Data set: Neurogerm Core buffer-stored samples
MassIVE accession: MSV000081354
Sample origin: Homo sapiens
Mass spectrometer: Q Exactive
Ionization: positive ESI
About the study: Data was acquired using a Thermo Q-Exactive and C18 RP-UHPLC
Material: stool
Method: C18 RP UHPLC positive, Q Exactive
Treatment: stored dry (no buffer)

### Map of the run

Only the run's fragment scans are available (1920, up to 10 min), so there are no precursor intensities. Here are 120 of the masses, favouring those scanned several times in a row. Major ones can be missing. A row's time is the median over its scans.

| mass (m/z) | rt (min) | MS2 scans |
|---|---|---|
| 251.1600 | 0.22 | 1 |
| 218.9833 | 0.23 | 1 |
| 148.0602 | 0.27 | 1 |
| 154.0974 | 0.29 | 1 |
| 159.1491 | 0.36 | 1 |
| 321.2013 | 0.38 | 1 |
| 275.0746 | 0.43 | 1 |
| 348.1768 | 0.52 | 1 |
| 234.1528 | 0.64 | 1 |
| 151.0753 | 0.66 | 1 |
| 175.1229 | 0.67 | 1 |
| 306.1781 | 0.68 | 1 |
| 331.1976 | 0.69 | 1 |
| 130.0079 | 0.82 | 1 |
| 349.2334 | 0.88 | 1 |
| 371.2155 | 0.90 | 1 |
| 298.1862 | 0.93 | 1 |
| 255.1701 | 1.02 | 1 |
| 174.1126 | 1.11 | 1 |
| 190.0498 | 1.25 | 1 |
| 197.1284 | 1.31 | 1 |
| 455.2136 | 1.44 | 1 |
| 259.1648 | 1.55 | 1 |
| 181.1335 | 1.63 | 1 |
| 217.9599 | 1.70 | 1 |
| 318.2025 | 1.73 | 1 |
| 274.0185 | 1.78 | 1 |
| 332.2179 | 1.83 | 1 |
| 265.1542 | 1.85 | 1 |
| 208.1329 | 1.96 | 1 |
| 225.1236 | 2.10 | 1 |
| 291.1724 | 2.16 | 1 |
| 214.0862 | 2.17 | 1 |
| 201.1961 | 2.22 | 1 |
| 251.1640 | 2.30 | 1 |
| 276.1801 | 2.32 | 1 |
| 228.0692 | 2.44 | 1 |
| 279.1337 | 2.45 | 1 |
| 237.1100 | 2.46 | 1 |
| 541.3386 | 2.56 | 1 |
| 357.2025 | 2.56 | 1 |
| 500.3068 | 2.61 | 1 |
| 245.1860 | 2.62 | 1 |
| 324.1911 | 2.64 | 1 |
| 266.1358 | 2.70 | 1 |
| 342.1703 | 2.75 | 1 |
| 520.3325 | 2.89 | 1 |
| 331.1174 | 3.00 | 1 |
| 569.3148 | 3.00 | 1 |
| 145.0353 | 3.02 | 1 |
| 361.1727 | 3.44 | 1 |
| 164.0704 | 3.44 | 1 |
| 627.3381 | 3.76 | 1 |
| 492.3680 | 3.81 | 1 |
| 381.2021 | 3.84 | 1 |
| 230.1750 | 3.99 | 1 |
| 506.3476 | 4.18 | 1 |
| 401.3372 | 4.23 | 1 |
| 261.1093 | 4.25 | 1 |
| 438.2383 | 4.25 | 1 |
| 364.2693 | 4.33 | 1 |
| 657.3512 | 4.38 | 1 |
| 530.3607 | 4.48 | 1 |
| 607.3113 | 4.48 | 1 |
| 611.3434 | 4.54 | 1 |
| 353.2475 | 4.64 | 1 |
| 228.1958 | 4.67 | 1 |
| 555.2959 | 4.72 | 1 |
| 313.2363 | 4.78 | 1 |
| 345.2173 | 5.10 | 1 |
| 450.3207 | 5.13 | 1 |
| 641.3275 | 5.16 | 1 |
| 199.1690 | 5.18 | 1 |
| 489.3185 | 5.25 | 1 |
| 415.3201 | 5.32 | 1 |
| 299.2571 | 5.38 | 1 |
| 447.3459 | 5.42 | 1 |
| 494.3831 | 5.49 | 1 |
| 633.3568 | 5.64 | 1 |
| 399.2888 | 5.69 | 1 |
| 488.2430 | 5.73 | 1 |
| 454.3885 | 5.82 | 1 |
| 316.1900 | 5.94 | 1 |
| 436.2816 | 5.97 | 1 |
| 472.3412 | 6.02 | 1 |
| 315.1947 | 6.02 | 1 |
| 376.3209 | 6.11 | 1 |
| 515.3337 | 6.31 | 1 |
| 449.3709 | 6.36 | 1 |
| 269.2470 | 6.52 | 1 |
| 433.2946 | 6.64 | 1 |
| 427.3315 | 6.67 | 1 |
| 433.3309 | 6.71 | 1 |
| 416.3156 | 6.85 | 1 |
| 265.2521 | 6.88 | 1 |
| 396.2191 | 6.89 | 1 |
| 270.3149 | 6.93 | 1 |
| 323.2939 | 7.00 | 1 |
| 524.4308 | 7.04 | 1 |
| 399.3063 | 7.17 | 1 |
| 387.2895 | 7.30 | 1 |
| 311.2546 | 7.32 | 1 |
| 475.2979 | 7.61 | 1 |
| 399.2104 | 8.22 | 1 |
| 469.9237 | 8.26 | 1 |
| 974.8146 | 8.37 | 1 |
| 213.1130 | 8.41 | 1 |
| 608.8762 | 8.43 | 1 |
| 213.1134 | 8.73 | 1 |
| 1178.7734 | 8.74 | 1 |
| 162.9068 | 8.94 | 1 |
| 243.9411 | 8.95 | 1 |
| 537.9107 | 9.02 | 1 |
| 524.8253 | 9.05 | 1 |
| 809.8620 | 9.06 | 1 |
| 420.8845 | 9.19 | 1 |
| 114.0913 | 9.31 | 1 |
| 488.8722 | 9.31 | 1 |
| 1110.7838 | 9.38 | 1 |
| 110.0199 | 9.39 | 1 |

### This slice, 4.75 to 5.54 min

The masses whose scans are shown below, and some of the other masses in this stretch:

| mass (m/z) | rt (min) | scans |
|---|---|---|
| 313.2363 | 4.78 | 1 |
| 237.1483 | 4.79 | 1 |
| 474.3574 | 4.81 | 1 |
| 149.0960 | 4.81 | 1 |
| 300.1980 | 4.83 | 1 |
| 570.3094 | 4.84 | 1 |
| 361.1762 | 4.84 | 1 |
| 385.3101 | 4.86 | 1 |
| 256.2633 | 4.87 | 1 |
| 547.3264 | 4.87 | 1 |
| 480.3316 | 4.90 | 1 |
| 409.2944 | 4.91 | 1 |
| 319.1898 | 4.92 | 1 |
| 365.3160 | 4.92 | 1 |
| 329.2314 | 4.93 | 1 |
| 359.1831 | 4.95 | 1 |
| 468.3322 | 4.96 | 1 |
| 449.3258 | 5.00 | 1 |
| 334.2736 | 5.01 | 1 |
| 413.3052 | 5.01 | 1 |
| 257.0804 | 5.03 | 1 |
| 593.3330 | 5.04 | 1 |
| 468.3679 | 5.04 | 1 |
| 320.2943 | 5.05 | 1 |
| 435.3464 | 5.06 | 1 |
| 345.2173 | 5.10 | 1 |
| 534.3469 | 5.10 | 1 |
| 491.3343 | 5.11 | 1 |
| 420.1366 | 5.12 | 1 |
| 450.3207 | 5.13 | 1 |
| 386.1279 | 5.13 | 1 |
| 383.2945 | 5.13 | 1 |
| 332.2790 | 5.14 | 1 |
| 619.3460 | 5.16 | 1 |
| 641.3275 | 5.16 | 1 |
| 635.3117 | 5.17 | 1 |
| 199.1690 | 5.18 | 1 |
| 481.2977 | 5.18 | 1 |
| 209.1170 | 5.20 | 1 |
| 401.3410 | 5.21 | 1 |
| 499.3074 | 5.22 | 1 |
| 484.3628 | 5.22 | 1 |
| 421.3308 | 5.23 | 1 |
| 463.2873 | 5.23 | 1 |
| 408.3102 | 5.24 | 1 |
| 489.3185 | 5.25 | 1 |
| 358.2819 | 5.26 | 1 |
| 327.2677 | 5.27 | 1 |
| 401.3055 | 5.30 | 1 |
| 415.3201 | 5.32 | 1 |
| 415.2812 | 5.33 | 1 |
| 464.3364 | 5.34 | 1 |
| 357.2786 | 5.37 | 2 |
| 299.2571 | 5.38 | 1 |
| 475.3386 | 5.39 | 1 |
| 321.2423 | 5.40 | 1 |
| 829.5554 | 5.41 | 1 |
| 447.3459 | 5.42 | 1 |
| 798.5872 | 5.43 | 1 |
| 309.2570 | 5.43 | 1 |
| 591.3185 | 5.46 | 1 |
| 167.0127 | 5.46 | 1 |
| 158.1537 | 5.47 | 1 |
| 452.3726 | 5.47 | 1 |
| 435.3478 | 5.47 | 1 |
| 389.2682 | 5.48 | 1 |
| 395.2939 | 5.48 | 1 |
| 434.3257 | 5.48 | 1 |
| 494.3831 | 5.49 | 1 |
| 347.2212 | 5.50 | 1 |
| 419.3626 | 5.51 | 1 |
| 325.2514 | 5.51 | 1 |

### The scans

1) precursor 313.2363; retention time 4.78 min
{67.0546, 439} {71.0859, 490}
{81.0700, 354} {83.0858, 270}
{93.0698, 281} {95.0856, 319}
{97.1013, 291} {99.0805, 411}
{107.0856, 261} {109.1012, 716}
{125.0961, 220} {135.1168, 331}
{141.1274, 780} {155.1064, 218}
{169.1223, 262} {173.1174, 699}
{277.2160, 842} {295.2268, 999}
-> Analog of FA 18:2;O; mass difference +15.9949, +O. Likely C18H32O4, observed as [M+H]+. The formula is firmer than the structure.
Peaks:
295.2268: C18H31O3+
277.2160: C18H29O2+
169.1223: C10H17O2+
155.1064: C9H15O2+
135.1168: C10H15+
125.0961: C8H13O+
109.1012: C8H13+
107.0856: C8H11+
99.0805: C6H11O+
97.1013: C7H13+
95.0856: C7H11+
93.0698: C7H9+
83.0858: C6H11+
81.0700: C6H9+
71.0859: C5H11+
67.0546: C5H7+

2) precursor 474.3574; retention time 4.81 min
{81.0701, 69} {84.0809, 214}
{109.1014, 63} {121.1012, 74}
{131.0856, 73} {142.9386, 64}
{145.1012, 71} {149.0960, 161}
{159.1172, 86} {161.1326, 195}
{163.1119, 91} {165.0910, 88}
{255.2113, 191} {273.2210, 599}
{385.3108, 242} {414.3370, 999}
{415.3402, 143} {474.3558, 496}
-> The ion is C29H48NO4+. Confidence 1.00. Class: Steroids and steroid derivatives.
Peaks:
474.3558: precursor
414.3370: C27H44NO2+
385.3108: C26H41O2+
273.2210: C19H29O+
255.2113: C19H27+
165.0910: C10H13O2+
163.1119: C11H15O+
161.1326: C12H17+
159.1172: C12H15+
149.0960: C10H13O+
145.1012: C11H13+
131.0856: C10H11+
121.1012: C9H13+
109.1014: C8H13+
84.0809: C5H10N+
81.0701: C6H9+

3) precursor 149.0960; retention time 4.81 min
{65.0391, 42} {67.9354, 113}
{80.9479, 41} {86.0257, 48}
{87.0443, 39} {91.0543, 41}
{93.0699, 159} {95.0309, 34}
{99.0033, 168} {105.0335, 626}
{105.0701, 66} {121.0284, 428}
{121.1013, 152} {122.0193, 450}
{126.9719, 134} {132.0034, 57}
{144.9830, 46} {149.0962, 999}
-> The ion is C10H13O+.

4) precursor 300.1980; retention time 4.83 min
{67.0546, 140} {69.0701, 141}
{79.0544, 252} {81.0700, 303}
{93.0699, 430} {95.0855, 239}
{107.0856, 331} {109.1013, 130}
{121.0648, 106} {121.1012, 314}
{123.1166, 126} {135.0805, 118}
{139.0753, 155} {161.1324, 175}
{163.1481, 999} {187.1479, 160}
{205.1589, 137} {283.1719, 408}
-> The ion is C16H30NO2S+. Confidence 0.93.
Peaks:
283.1719: C16H27O2S+
205.1589: C14H21O+
187.1479: C14H19+
163.1481: C12H19+
161.1324: C12H17+
139.0753: C8H11O2+
135.0805: C9H11O+
123.1166: C9H15+
121.1012: C9H13+
121.0648: C8H9O+
109.1013: C8H13+
107.0856: C8H11+
95.0855: C7H11+
93.0699: C7H9+
81.0700: C6H9+
79.0544: C6H7+
69.0701: C5H9+
67.0546: C5H7+

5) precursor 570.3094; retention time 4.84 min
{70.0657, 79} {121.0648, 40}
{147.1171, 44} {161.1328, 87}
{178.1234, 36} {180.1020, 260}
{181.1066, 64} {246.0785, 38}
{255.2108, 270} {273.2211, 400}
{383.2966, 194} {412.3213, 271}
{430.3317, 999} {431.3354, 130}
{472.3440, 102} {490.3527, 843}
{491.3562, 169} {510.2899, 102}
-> C29H48NO8S+; most likely C29H47NO8S as [M+H]+. No structure assigned. Confidence 0.84.
Peaks:
510.2899: C27H44NO6S+
490.3527: C29H48NO5+
472.3440: C29H46NO4+
430.3317: C27H44NO3+
412.3213: C27H42NO2+
383.2966: C23H43O2S+
273.2211: C19H29O+
255.2108: C19H27+
180.1020: C10H14NO2+
161.1328: C12H17+
147.1171: C11H15+
70.0657: C4H8N+

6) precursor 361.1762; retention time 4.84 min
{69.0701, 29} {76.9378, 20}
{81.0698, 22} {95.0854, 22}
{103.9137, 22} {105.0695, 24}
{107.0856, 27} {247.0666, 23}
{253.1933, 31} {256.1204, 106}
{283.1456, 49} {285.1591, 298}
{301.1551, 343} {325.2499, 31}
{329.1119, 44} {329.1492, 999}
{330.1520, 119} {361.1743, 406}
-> The ion is C19H25N2O5+. Confidence 0.97.
Peaks:
361.1743: precursor
329.1492: C18H21N2O4+
301.1551: C17H21N2O3+
285.1591: C17H21N2O2+
256.1204: C15H16N2O2+•

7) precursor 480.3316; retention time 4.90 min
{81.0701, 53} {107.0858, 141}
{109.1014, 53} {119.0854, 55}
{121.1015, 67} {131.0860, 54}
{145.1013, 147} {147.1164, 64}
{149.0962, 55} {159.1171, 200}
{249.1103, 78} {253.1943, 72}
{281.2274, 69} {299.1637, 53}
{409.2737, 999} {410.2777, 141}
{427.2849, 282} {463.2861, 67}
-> C27H46NO6+; most likely C27H42O6 as [M+NH4]+. No structure assigned. Confidence 0.84. Class: Steroids and steroid derivatives. A better scan would help confirm this.
Peaks:
427.2849: C27H39O4+
409.2737: C27H37O3+
253.1943: C19H25+
159.1171: C12H15+
149.0962: C10H13O+
147.1164: C11H15+
145.1013: C11H13+
131.0860: C10H11+
121.1015: C9H13+
119.0854: C9H11+
109.1014: C8H13+
107.0858: C8H11+
81.0701: C6H9+

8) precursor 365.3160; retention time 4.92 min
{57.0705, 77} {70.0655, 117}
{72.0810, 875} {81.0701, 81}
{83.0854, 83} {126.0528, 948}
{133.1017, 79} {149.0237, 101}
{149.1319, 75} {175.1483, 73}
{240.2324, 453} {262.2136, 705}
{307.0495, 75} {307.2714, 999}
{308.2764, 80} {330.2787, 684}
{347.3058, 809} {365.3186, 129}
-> Ion formula probably C22H41N2O2+. This ion alone may not settle the call. Confidence 0.75.
Peaks:
365.3186: precursor
347.3058: C22H39N2O+
330.2787: C22H36NO+
240.2324: C15H30NO+
175.1483: C13H19+
149.1319: C11H17+
133.1017: C10H13+
83.0854: C6H11+
81.0701: C6H9+
72.0810: C4H10N+
70.0655: C4H8N+
57.0705: C4H9+

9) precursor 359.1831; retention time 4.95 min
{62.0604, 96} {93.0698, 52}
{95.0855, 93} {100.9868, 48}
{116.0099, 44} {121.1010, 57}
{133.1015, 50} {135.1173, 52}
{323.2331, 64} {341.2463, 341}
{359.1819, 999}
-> The ion is C19H28NaO5+. This ion alone may not settle the call.

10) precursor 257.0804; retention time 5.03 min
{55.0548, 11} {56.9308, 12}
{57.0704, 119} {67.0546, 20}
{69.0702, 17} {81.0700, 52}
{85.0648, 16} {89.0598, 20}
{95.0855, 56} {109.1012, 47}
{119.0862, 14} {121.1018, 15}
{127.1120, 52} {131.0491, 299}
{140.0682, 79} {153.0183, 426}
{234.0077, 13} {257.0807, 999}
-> C15H13O4+; most likely C15H12O4 as [M+H]+. No structure assigned. Confidence 0.93.
Peaks:
257.0807: precursor
153.0183: C7H5O4+
131.0491: C9H7O+
67.0546: C5H7+
Candidates for C15H12O4 [M+H]+, with the chance of each:
O=C1CC(=C2C=CCC=C2)Oc2cc(O)cc(O)c21 (in silico), p=10%
Pinocembrin chalcone, O=C(C=Cc1ccccc1)c1c(O)cc(O)cc1O, p=7%
other, p=83%

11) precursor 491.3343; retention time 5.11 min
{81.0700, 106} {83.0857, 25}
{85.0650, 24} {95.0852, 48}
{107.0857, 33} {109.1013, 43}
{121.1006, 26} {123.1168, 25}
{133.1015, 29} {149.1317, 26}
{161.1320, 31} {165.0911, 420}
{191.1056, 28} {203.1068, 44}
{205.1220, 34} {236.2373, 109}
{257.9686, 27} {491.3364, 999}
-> Low-mass fragments fit 161.1320 C12H17+, 133.1015 C10H13+, 123.1168 C9H15+, 121.1006 C9H13+, 109.1013 C8H13+, 107.0857 C8H11+, 95.0852 C7H11+, 85.0650 C5H9O+, 83.0857 C6H11+, 81.0700 C6H9+.

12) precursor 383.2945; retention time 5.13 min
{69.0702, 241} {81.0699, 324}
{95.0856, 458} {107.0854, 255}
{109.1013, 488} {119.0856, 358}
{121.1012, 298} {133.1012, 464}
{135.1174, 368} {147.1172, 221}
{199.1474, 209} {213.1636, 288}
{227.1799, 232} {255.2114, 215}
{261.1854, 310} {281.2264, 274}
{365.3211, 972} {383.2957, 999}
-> The ion is C26H39O2+. Confidence 1.00.
Peaks:
383.2957: precursor
281.2264: C21H29+
261.1854: C17H25O2+
255.2114: C19H27+
227.1799: C17H23+
213.1636: C16H21+
199.1474: C15H19+
147.1172: C11H15+
135.1174: C10H15+
133.1012: C10H13+
121.1012: C9H13+
119.0856: C9H11+
109.1013: C8H13+
107.0854: C8H11+
95.0856: C7H11+
81.0699: C6H9+
69.0702: C5H9+

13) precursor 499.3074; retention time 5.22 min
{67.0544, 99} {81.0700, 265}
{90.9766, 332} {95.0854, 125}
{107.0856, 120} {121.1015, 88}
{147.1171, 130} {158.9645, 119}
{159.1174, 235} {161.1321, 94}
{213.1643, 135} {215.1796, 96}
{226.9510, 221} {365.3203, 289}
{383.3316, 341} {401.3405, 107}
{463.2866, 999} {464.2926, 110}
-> Ion formula probably C27H47O6S+. Confidence 0.55. Class: Steroids and steroid derivatives.
Peaks:
463.2866: C27H43O4S+
401.3405: C27H45O2+
215.1796: C16H23+
213.1643: C16H21+
161.1321: C12H17+
159.1174: C12H15+
147.1171: C11H15+
121.1015: C9H13+
107.0856: C8H11+
95.0854: C7H11+
81.0700: C6H9+
67.0544: C5H7+

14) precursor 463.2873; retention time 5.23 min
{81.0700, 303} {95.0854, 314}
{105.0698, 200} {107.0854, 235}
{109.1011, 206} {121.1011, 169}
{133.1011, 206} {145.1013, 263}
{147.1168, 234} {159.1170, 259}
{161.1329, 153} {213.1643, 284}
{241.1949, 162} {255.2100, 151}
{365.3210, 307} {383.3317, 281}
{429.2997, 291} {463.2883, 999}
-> C27H43O4S+; most likely C27H46O6S as [M+H-2H2O]+. No structure assigned. Confidence 0.90.
Peaks:
463.2883: precursor
429.2997: C27H41O4+
383.3317: C27H43O+
365.3210: C27H41+
255.2100: C19H27+
241.1949: C18H25+
213.1643: C16H21+
161.1329: C12H17+
159.1170: C12H15+
147.1168: C11H15+
145.1013: C11H13+
133.1011: C10H13+
121.1011: C9H13+
109.1011: C8H13+
107.0854: C8H11+
105.0698: C8H9+
95.0854: C7H11+
81.0700: C6H9+

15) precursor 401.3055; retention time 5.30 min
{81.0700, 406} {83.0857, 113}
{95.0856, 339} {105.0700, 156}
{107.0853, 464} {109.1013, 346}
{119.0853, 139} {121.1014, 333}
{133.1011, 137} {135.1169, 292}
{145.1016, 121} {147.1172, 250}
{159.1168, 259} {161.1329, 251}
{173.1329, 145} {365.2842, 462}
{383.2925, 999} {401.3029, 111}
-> The ion is C26H41O3+. Confidence 1.00.
Peaks:
401.3029: precursor
365.2842: C26H37O+
173.1329: C13H17+
161.1329: C12H17+
159.1168: C12H15+
147.1172: C11H15+
145.1016: C11H13+
135.1169: C10H15+
133.1011: C10H13+
121.1014: C9H13+
119.0853: C9H11+
109.1013: C8H13+
107.0853: C8H11+
105.0700: C8H9+
95.0856: C7H11+
83.0857: C6H11+
81.0700: C6H9+
Candidates, with the chance of each:
Inecalcitol, CC(CC#CC(C)(C)O)C1CCC2C(=CC=C3CC(O)CC(O)C3)CCCC21C as [M+H]+, p=18%
CCC1C(=O)C2C3CCC(C(C)CCC(=O)O)C3(C)CCC2C2(C)CCC(O)CC12 as [M+H-H2O]+, p=17%
CC=C1C(=O)C2C(CCC3(C)C(C(C)CCC(=O)O)CCC23)C2(C)CCCCC12 as [M+H]+, p=4%
CC(CCC(=O)O)C1CCC2C1(C)CCC13CC21C(O)C(C)C1CC(O)CCC13C as [M+H-H2O]+, p=4%
other, p=57%

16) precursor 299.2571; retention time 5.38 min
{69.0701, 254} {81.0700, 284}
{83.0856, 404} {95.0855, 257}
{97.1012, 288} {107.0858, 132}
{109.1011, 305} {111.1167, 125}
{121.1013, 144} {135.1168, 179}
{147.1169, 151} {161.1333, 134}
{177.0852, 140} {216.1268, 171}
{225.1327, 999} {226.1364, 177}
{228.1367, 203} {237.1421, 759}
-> Ion formula probably C18H35O3+. Confidence 0.70.
Peaks:
161.1333: C12H17+
147.1169: C11H15+
135.1168: C10H15+
121.1013: C9H13+
111.1167: C8H15+
109.1011: C8H13+
107.0858: C8H11+
97.1012: C7H13+
95.0855: C7H11+
83.0856: C6H11+
81.0700: C6H9+
69.0701: C5H9+

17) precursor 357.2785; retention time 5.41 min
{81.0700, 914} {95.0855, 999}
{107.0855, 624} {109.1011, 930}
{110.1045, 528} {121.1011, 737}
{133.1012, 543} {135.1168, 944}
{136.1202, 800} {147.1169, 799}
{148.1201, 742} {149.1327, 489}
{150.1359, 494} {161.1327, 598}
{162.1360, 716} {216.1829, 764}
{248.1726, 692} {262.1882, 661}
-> The ion is C24H37O2+. Some main peaks are unassigned, so the spectrum may be mixed.

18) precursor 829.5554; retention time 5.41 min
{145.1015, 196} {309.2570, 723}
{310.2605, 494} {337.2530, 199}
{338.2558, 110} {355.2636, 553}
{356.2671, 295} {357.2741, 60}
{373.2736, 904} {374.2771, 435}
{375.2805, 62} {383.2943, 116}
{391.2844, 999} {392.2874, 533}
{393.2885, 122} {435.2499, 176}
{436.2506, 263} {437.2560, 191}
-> Low-mass fragments fit 145.1015 C11H13+.

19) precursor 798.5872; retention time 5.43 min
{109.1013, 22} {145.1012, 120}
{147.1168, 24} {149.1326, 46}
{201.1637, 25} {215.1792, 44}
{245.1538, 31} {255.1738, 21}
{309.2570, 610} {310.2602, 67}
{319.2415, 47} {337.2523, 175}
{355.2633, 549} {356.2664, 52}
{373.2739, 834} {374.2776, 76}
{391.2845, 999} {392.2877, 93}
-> Tentatively 12-Ketolithocholic acid, CC(CCC(=O)O)C1CCC2C3CCC4CC(O)CCC4(C)C3CC(=O)C12C (C24H38O4, [2M+NH4]+). This ion alone may not settle the call. Confidence 0.53.
Peaks:
391.2845: C24H39O4+
373.2739: C24H37O3+
355.2633: C24H35O2+
337.2523: C24H33O+
319.2415: C24H31+
309.2570: C23H33+
215.1792: C16H23+
149.1326: C11H17+
145.1012: C11H13+

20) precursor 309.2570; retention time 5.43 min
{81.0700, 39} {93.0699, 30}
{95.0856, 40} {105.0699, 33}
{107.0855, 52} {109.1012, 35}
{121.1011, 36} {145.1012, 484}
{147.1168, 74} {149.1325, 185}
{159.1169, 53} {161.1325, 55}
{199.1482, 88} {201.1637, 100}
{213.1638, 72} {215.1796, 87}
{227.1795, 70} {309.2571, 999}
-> Ion formula probably C23H33+. This ion alone may not settle the call. Confidence 0.63.
Peaks:
309.2571: precursor
227.1795: C17H23+
215.1796: C16H23+
213.1638: C16H21+
201.1637: C15H21+
199.1482: C15H19+
161.1325: C12H17+
159.1169: C12H15+
149.1325: C11H17+
147.1168: C11H15+
145.1012: C11H13+
121.1011: C9H13+
109.1012: C8H13+
107.0855: C8H11+
105.0699: C8H9+
95.0856: C7H11+
93.0699: C7H9+
81.0700: C6H9+

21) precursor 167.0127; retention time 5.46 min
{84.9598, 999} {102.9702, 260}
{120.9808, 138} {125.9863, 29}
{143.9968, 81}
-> Reads as inorganic or metal-containing ion. Confidence 0.80.

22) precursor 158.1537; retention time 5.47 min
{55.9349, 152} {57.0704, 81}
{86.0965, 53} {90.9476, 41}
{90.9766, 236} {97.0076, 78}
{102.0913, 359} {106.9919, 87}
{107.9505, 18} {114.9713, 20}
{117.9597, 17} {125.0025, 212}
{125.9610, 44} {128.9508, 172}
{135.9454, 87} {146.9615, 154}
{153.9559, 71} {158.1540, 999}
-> C9H20NO+; most likely C9H19NO as [M+H]+. No structure assigned.

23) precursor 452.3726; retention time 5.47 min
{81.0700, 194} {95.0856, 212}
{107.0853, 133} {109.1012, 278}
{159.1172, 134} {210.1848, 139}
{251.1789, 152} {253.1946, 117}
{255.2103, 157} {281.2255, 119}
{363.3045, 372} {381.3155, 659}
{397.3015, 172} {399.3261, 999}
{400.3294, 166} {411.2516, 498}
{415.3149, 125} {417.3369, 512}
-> C27H50NO4+; most likely C27H46O4 as [M+NH4]+. No structure assigned. Confidence 0.93.
Peaks:
417.3369: C27H45O3+
399.3261: C27H43O2+
381.3155: C27H41O+
363.3045: C27H39+
210.1848: C13H24NO+
159.1172: C12H15+
109.1012: C8H13+
107.0853: C8H11+
95.0856: C7H11+
81.0700: C6H9+
Candidates for C27H46O4 [M+NH4]+, with the chance of each:
3alpha,7alpha,12alpha-trihydroxy-5beta-cholestan-26-al, CC(C=O)CCCC(C)C1CCC2C3C(O)CC4CC(O)CCC4(C)C3CC(O)C12C, p=12%
5-Cholestene-3beta,7alpha,12alpha,25-tetrol, CC(CCCC(C)(C)O)C1CCC2C3C(O)C=C4CC(O)CCC4(C)C3CC(O)C12C, p=4%
CC(CCC(O)C(C)(C)O)C1CCC2C3C(O)CC4CC(=O)CCC4(C)C3CCC12C, p=3%
other, p=81%

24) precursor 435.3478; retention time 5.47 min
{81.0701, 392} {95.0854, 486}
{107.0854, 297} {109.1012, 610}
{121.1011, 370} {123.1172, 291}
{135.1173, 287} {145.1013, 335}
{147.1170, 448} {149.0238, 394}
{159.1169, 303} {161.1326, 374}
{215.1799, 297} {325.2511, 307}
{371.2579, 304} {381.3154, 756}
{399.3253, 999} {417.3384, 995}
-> Likely Latimerol, CC(CCCC(CO)CO)C1CCC2C3C(O)CC4CC(O)CCC4(C)C3CC(O)C12C or a close isomer (C27H48O5, [M+H-H2O]+). Confidence 0.80.
Peaks:
399.3253: C27H43O2+
381.3154: C27H41O+
215.1799: C16H23+
161.1326: C12H17+
159.1169: C12H15+
149.0238: C8H5O3+
147.1170: C11H15+
145.1013: C11H13+
135.1173: C10H15+
123.1172: C9H15+
121.1011: C9H13+
109.1012: C8H13+
107.0854: C8H11+
95.0854: C7H11+
81.0701: C6H9+

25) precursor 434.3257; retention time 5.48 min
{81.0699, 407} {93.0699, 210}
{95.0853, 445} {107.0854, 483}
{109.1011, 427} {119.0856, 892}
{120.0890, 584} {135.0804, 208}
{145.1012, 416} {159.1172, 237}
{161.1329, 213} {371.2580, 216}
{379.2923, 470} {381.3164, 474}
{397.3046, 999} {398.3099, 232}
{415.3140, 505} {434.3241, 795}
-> The ion is C26H44NO4+. A better scan would help confirm this. Confidence 0.95.
Peaks:
434.3241: precursor
371.2580: C24H35O3+
161.1329: C12H17+
159.1172: C12H15+
145.1012: C11H13+
135.0804: C9H11O+
119.0856: C9H11+
109.1011: C8H13+
107.0854: C8H11+
95.0853: C7H11+
93.0699: C7H9+
81.0699: C6H9+

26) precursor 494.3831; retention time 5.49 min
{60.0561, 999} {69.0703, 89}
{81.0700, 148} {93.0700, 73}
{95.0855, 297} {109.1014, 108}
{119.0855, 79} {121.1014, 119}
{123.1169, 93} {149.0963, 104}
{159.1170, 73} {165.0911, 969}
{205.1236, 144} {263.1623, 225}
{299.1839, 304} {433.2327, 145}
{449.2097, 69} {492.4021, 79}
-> Ion formula probably C29H52NO5+. Confidence 0.61.
Peaks:
165.0911: C10H13O2+
159.1170: C12H15+
149.0963: C10H13O+
123.1169: C9H15+
121.1014: C9H13+
119.0855: C9H11+
109.1014: C8H13+
95.0855: C7H11+
93.0700: C7H9+
81.0700: C6H9+
69.0703: C5H9+

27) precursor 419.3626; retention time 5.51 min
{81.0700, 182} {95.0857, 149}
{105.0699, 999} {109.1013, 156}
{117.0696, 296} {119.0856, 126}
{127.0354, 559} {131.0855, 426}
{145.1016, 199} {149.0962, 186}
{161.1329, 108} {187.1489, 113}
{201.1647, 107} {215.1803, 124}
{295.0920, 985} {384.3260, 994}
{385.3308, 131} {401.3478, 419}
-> C26H47N2O2+; most likely C26H46N2O2 as [M+H]+. No structure assigned. Confidence 0.79.
Peaks:
384.3260: C26H42NO+
215.1803: C16H23+
201.1647: C15H21+
187.1489: C14H19+
161.1329: C12H17+
149.0962: C10H13O+
145.1016: C11H13+
131.0855: C10H11+
119.0856: C9H11+
117.0696: C9H9+
109.1013: C8H13+
105.0699: C8H9+
95.0857: C7H11+
81.0700: C6H9+

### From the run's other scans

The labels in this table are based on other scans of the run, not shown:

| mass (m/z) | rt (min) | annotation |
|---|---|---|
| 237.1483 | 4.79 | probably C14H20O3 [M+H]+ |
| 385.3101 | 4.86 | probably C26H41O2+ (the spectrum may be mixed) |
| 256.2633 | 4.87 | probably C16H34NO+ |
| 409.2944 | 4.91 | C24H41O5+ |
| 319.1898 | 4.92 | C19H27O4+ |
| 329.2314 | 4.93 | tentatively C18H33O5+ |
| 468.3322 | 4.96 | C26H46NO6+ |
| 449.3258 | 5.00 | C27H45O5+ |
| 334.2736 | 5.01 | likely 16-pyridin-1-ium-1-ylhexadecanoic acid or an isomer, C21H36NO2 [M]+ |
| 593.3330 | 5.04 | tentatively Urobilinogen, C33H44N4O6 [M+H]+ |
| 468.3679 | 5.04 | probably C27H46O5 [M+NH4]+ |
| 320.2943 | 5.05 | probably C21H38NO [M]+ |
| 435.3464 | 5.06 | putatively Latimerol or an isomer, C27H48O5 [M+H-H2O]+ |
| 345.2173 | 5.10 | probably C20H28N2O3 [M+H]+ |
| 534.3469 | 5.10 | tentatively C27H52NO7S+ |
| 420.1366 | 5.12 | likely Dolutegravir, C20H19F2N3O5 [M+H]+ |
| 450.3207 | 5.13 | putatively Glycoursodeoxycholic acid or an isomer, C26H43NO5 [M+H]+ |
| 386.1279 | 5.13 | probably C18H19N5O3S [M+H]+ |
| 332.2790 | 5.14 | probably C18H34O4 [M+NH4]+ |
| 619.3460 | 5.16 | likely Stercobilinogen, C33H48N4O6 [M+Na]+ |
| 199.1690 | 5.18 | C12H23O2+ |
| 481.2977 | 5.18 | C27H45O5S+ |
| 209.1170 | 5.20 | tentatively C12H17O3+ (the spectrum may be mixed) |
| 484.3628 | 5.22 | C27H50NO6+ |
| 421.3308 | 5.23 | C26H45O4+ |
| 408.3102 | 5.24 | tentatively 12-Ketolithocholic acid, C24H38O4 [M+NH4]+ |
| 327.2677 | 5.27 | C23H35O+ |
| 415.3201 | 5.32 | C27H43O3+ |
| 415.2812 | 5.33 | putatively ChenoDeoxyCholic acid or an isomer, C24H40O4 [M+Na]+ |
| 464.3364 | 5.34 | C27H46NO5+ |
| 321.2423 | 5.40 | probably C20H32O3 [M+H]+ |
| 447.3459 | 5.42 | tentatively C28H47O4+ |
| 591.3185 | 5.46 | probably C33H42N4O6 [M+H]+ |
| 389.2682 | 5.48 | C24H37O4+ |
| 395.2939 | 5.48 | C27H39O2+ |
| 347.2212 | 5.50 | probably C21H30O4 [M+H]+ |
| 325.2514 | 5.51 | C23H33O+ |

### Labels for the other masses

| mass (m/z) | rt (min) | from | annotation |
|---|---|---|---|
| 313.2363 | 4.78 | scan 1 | probably C18H32O4 [M+H]+ |
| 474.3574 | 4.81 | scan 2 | C29H48NO4+ |
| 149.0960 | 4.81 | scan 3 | probably C10H13O+ |
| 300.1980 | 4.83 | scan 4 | C16H30NO2S+ |
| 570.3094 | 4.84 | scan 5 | probably C29H47NO8S [M+H]+ |
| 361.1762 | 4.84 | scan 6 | C19H25N2O5+ |
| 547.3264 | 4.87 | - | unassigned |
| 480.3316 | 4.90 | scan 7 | probably C27H42O6 [M+NH4]+ |
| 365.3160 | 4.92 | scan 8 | tentatively C22H41N2O2+ |
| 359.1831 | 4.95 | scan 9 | probably C19H28NaO5+ |
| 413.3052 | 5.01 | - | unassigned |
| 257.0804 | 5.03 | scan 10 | probably C15H12O4 [M+H]+ |
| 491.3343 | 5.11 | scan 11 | unassigned |
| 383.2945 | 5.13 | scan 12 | C26H39O2+ |
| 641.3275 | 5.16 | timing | probably [M+2Na-H]+ of the molecule that gives 619.3460 (likely Stercobilinogen) |
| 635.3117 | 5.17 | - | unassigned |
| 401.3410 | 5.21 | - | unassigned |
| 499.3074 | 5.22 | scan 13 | tentatively C27H47O6S+ |
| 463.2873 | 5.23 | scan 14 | probably C27H46O6S [M+H-2H2O]+ |
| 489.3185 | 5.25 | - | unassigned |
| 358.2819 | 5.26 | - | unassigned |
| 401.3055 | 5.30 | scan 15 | C26H41O3+ |
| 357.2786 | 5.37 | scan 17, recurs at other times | probably C24H37O2+ (the spectrum may be mixed) (perhaps background, or a peak's tail) |
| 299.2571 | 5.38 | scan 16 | tentatively C18H35O3+ |
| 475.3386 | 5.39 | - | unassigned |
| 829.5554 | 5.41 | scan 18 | unassigned |
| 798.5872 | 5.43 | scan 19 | tentatively 12-Ketolithocholic acid, C24H38O4 [2M+NH4]+ |
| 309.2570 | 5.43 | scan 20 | tentatively C23H33+ |
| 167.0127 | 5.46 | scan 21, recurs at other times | probably an inorganic or metal-containing ion (perhaps background, or a peak's tail) |
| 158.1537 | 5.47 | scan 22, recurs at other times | probably C9H19NO [M+H]+ (perhaps background, or a peak's tail) |
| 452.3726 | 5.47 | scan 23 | probably C27H46O4 [M+NH4]+ |
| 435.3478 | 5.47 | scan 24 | likely Latimerol or an isomer, C27H48O5 [M+H-H2O]+ |
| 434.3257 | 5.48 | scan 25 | probably C26H44NO4+ |
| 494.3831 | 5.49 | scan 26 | tentatively C29H52NO5+ |
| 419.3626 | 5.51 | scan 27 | probably C26H46N2O2 [M+H]+ |

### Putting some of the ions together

- At 5.16 min, 2 masses probably come from one molecule, likely Stercobilinogen (C33H48N4O6): 619.3460 [M+Na]+ and 641.3275 [M+2Na-H]+.